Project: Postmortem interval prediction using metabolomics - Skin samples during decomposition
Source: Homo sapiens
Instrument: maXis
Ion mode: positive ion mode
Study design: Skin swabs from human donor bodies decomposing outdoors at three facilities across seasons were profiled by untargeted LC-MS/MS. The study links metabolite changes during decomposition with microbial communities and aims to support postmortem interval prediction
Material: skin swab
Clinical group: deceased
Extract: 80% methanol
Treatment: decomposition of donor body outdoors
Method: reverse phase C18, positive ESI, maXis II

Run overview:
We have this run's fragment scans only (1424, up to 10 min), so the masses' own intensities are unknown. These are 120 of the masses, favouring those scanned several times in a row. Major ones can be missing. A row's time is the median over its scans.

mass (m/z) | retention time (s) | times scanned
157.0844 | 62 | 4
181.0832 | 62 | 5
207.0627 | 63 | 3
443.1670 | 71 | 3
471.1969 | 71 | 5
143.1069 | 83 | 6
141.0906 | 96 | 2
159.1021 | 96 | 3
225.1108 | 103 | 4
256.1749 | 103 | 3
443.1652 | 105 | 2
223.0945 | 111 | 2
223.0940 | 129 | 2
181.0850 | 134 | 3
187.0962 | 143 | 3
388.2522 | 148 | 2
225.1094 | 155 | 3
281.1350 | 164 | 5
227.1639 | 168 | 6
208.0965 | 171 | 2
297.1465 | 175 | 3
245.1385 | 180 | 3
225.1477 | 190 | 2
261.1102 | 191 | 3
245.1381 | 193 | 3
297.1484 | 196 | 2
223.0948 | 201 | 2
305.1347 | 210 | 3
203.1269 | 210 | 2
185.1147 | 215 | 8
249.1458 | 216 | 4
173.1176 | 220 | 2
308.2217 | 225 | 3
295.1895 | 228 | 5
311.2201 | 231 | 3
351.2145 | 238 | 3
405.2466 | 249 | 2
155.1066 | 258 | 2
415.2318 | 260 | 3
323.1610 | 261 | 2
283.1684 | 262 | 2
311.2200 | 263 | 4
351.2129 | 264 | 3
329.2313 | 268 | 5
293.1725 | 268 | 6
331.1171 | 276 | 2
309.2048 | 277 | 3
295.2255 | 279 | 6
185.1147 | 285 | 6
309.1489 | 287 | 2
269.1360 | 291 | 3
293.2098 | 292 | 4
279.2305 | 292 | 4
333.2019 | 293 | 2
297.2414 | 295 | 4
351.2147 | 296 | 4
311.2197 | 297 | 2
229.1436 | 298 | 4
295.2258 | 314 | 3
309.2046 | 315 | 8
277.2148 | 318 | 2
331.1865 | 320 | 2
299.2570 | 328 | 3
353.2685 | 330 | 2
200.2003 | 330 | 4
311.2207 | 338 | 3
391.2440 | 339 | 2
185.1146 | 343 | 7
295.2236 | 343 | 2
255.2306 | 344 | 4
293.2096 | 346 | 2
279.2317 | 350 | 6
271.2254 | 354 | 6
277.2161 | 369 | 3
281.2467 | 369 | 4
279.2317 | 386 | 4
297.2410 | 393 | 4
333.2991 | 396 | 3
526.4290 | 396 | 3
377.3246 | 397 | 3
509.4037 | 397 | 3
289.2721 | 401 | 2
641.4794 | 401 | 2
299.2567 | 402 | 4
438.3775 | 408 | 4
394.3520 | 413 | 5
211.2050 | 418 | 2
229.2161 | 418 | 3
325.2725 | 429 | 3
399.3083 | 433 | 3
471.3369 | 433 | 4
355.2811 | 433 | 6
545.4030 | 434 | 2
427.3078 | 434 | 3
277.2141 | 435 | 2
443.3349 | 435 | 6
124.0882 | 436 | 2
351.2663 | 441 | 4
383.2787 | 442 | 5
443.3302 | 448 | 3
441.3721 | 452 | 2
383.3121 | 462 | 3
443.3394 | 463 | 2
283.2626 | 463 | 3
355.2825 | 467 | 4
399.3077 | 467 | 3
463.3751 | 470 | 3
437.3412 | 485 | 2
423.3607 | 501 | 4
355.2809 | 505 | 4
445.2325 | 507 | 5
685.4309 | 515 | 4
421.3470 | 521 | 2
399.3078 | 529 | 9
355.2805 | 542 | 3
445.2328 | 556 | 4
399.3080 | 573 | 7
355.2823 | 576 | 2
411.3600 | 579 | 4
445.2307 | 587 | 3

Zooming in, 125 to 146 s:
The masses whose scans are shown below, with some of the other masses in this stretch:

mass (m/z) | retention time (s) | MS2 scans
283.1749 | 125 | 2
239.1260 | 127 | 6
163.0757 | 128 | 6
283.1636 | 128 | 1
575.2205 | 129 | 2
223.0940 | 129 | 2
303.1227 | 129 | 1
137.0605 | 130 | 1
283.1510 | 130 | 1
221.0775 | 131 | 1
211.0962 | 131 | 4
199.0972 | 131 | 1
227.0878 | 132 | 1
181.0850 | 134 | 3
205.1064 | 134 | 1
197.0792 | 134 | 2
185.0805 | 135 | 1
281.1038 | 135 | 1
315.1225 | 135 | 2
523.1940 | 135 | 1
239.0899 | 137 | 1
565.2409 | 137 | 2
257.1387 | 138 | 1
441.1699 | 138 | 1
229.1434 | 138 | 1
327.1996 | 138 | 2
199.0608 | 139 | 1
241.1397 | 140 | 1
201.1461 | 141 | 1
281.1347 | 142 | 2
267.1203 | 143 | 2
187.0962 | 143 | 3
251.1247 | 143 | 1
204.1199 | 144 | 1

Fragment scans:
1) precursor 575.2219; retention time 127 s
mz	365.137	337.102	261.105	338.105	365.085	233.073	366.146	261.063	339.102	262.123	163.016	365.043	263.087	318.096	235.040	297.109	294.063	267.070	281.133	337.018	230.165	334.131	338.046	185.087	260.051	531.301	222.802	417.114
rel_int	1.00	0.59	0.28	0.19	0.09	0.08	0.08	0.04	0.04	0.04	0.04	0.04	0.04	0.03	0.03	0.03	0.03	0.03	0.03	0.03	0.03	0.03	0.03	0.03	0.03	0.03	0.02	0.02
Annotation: C31H36NaO9+; most likely C31H36O9 as [M+Na]+. No structure assigned.
Peak formulas, by exact mass:
261.063 = C10H13O8+
337.102 = C18H18NaO5+

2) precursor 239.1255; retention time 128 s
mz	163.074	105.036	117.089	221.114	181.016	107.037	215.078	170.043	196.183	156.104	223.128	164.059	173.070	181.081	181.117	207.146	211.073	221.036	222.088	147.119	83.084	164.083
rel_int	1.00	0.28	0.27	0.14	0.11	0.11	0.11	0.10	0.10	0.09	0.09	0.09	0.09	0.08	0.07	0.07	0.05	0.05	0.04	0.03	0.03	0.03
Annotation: C13H19O4+; most likely C13H18O4 as [M+H]+. No structure assigned. Class: Benzene and substituted derivatives. A better scan would help confirm this.
Peak formulas, by exact mass:
117.089 = C6H13O2+
163.074 = C10H11O2+ (loss of C3H8O2)

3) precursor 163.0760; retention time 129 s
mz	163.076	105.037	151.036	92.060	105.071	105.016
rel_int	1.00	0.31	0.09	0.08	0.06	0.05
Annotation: Ion formula C10H11O2+; adduct and structure open. A better scan would help confirm this.

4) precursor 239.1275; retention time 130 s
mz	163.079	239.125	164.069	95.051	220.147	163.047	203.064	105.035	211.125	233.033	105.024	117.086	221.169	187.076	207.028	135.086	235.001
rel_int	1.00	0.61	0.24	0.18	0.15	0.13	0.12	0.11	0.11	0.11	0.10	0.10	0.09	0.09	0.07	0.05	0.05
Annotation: Ion formula C13H19O4+; adduct and structure open. A better scan would help confirm this. Some main peaks are unassigned, so the spectrum may be mixed.

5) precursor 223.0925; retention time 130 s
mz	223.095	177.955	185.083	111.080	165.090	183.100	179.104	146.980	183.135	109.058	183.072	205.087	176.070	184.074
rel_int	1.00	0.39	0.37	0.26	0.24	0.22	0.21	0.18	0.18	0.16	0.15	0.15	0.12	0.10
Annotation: Ion formula probably C10H16NaO4+. This ion alone may not settle the call.

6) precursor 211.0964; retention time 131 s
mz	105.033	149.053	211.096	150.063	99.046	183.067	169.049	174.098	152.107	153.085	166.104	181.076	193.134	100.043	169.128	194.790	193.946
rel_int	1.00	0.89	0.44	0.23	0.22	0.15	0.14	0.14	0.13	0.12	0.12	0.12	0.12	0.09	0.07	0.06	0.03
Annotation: Ion formula probably C11H15O4+. A better scan would help confirm this.

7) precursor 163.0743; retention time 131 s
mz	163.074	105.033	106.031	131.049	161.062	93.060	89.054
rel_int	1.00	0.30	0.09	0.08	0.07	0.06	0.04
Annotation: C10H11O2+; most likely C10H10O2 as [M+H]+. No structure assigned.
Peak formulas, by exact mass:
105.033 = C7H5O+ (loss of C3H6O)
131.049 = C9H7O+ (loss of CH4O)
163.074 = precursor
Candidates for C10H10O2 [M+H]+, with the chance of each:
27% Allyl benzoate, C=CCOC(=O)c1ccccc1
4% Benzoylacetone, CC(=O)CC(=O)c1ccccc1
69% other

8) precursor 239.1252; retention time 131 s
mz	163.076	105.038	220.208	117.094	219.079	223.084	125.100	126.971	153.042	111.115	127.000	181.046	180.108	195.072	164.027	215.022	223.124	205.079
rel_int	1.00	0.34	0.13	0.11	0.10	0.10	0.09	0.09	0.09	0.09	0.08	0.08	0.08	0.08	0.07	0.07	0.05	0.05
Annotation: C13H19O4+; most likely C13H18O4 as [M+H]+. No structure assigned. Class: Benzene and substituted derivatives. A better scan would help confirm this.
Peak formulas, by exact mass:
163.076 = C10H11O2+ (loss of C3H8O2)

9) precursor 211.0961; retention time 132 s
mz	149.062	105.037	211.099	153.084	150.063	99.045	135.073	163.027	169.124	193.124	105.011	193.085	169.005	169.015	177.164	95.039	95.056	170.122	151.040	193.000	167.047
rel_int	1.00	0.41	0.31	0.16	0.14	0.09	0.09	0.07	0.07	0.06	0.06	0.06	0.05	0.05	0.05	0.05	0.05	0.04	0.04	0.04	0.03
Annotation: Ion formula C11H15O4+; adduct and structure open. A better scan would help confirm this. Some main peaks are unassigned, so the spectrum may be mixed.

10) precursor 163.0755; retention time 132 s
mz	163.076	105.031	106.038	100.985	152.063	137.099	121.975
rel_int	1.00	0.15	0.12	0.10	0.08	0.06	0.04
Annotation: Ion formula C10H11O2+; adduct and structure open. A better scan would help confirm this.

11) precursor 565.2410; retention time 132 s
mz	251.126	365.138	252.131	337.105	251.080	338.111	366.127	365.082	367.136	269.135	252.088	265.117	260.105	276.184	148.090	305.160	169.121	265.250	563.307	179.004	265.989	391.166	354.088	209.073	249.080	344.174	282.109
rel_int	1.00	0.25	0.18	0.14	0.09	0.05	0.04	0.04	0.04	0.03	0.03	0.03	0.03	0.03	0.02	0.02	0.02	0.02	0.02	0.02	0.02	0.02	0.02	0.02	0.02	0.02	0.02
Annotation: Ion formula probably C30H38NaO9+.
Peak formulas, by exact mass:
365.082 = C15H18NaO9+

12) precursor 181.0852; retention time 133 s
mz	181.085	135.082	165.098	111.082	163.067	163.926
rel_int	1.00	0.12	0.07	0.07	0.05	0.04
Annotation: C10H13O3+; most likely C10H12O3 as [M+H]+. No structure assigned.
Peak formulas, by exact mass:
111.082 = C7H11O+ (loss of C3H2O2)
135.082 = C9H11O+ (loss of CH2O2)
181.085 = precursor
Candidates for C10H12O3 [M+H]+, with the chance of each:
25% Ethyl (R)-(-)-mandelate, CCOC(=O)C(O)c1ccccc1
75% other

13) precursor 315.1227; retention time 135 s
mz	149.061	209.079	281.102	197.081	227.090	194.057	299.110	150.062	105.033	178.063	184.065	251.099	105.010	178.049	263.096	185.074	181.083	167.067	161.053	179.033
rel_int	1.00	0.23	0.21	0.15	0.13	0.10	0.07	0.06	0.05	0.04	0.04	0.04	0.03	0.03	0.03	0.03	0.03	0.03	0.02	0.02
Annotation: Ion formula probably C18H19O5+.
Peak formulas, by exact mass:
105.033 = C7H5O+
149.061 = C9H9O2+
197.081 = C10H13O4+
209.079 = C11H13O4+
227.090 = C11H15O5+ (loss of C7H4)
Candidates for C18H18O5 [M+H]+, with the chance of each:
43% Diethylene glycol dibenzoate, O=C(OCCOCCOC(=O)c1ccccc1)c1ccccc1
57% other

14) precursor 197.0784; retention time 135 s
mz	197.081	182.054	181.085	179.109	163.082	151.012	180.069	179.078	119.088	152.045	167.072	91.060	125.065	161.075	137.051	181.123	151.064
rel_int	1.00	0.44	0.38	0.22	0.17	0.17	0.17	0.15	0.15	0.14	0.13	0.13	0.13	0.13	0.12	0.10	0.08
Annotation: Ion formula C10H13O4+; adduct and structure open. A better scan would help confirm this.

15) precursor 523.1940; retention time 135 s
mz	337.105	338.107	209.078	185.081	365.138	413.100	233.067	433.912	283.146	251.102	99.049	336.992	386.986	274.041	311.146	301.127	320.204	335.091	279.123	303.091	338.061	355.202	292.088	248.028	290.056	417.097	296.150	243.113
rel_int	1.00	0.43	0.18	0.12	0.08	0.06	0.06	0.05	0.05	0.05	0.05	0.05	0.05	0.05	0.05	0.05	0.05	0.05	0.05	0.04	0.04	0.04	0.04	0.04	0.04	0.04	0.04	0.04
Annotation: Ranked ion formulas (unconfirmed): C21H35N2O11S+, score 0.11. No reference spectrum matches.

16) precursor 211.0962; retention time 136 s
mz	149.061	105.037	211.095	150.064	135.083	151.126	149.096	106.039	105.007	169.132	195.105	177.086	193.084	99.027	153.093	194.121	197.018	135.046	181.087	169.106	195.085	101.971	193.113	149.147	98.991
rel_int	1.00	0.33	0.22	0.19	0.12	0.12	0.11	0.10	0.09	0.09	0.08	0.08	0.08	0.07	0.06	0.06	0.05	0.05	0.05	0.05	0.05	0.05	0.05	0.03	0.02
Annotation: C11H15O4+; most likely C11H14O4 as [M+H]+. No structure assigned.
Peak formulas, by exact mass:
135.046 = C8H7O2+ (loss of C3H8O2)
149.061 = C9H9O2+ (loss of C2H6O2)
149.096 = C10H13O+ (loss of CH2O3)
153.093 = C9H13O2+ (loss of C2H2O2)
181.087 = C10H13O3+ (loss of CH2O)
193.084 = C11H13O3+ (loss of H2O)
211.095 = precursor
Candidates for C11H14O4 [M+H]+, with the chance of each:
29% 2-(2-Hydroxyethoxy)ethyl benzoate, O=C(OCCOCCO)c1ccccc1
71% other

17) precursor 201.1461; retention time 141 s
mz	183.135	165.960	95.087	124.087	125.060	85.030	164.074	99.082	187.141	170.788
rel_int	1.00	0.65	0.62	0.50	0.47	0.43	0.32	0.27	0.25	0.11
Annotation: No formula scored well. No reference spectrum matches.

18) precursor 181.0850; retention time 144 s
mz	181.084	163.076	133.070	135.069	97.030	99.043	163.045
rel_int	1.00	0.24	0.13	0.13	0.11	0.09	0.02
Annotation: Ion formula probably C10H13O3+.
Peak formulas, by exact mass:
97.030 = C5H5O2+ (loss of C5H8O)
99.043 = C5H7O2+ (loss of C5H6O)
163.076 = C10H11O2+ (loss of H2O)
181.084 = precursor
Candidates for C10H12O3 [M+H]+, with the chance of each:
8% 3a,4a,5,8,8a,8b-hexahydroindeno[1,2-d][1,3]dioxol-4-one, O=C1C2CC=CCC2C2OCOC12
3% 1-(3,4-Methylenedioxyphenyl)-propane-1-ol, CCC(O)c1ccc2c(c1)OCO2
89% other

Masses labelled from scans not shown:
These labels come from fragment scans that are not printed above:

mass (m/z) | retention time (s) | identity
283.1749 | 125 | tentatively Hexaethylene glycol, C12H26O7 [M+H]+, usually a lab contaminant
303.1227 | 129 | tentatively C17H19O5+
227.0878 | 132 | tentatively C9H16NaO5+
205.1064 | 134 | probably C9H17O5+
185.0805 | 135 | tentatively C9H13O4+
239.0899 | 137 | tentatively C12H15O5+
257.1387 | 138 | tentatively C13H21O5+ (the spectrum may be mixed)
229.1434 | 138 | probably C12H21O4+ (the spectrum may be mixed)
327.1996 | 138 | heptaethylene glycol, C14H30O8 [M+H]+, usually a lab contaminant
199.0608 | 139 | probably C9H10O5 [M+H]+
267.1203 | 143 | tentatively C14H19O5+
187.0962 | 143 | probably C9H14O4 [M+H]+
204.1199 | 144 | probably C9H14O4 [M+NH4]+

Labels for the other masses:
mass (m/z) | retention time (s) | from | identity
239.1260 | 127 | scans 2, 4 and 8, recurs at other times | probably C13H18O4 [M+H]+ (perhaps background, or a peak's tail)
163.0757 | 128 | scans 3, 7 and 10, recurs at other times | probably C10H10O2 [M+H]+ (perhaps background, or a peak's tail)
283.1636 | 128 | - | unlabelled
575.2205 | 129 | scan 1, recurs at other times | probably C31H36O9 [M+Na]+ (perhaps background, or a peak's tail)
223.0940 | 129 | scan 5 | tentatively C10H16NaO4+
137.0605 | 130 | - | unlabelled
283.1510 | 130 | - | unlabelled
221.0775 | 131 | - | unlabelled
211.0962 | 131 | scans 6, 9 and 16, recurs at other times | probably C11H14O4 [M+H]+ (perhaps background, or a peak's tail)
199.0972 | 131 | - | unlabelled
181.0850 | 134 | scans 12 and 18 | probably C10H12O3 [M+H]+
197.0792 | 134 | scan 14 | probably C10H13O4+
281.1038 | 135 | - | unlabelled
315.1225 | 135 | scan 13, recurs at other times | tentatively C18H19O5+ (perhaps background, or a peak's tail)
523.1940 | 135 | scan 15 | unlabelled
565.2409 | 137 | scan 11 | tentatively C30H38NaO9+
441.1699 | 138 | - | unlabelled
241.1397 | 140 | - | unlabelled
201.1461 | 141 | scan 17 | unlabelled
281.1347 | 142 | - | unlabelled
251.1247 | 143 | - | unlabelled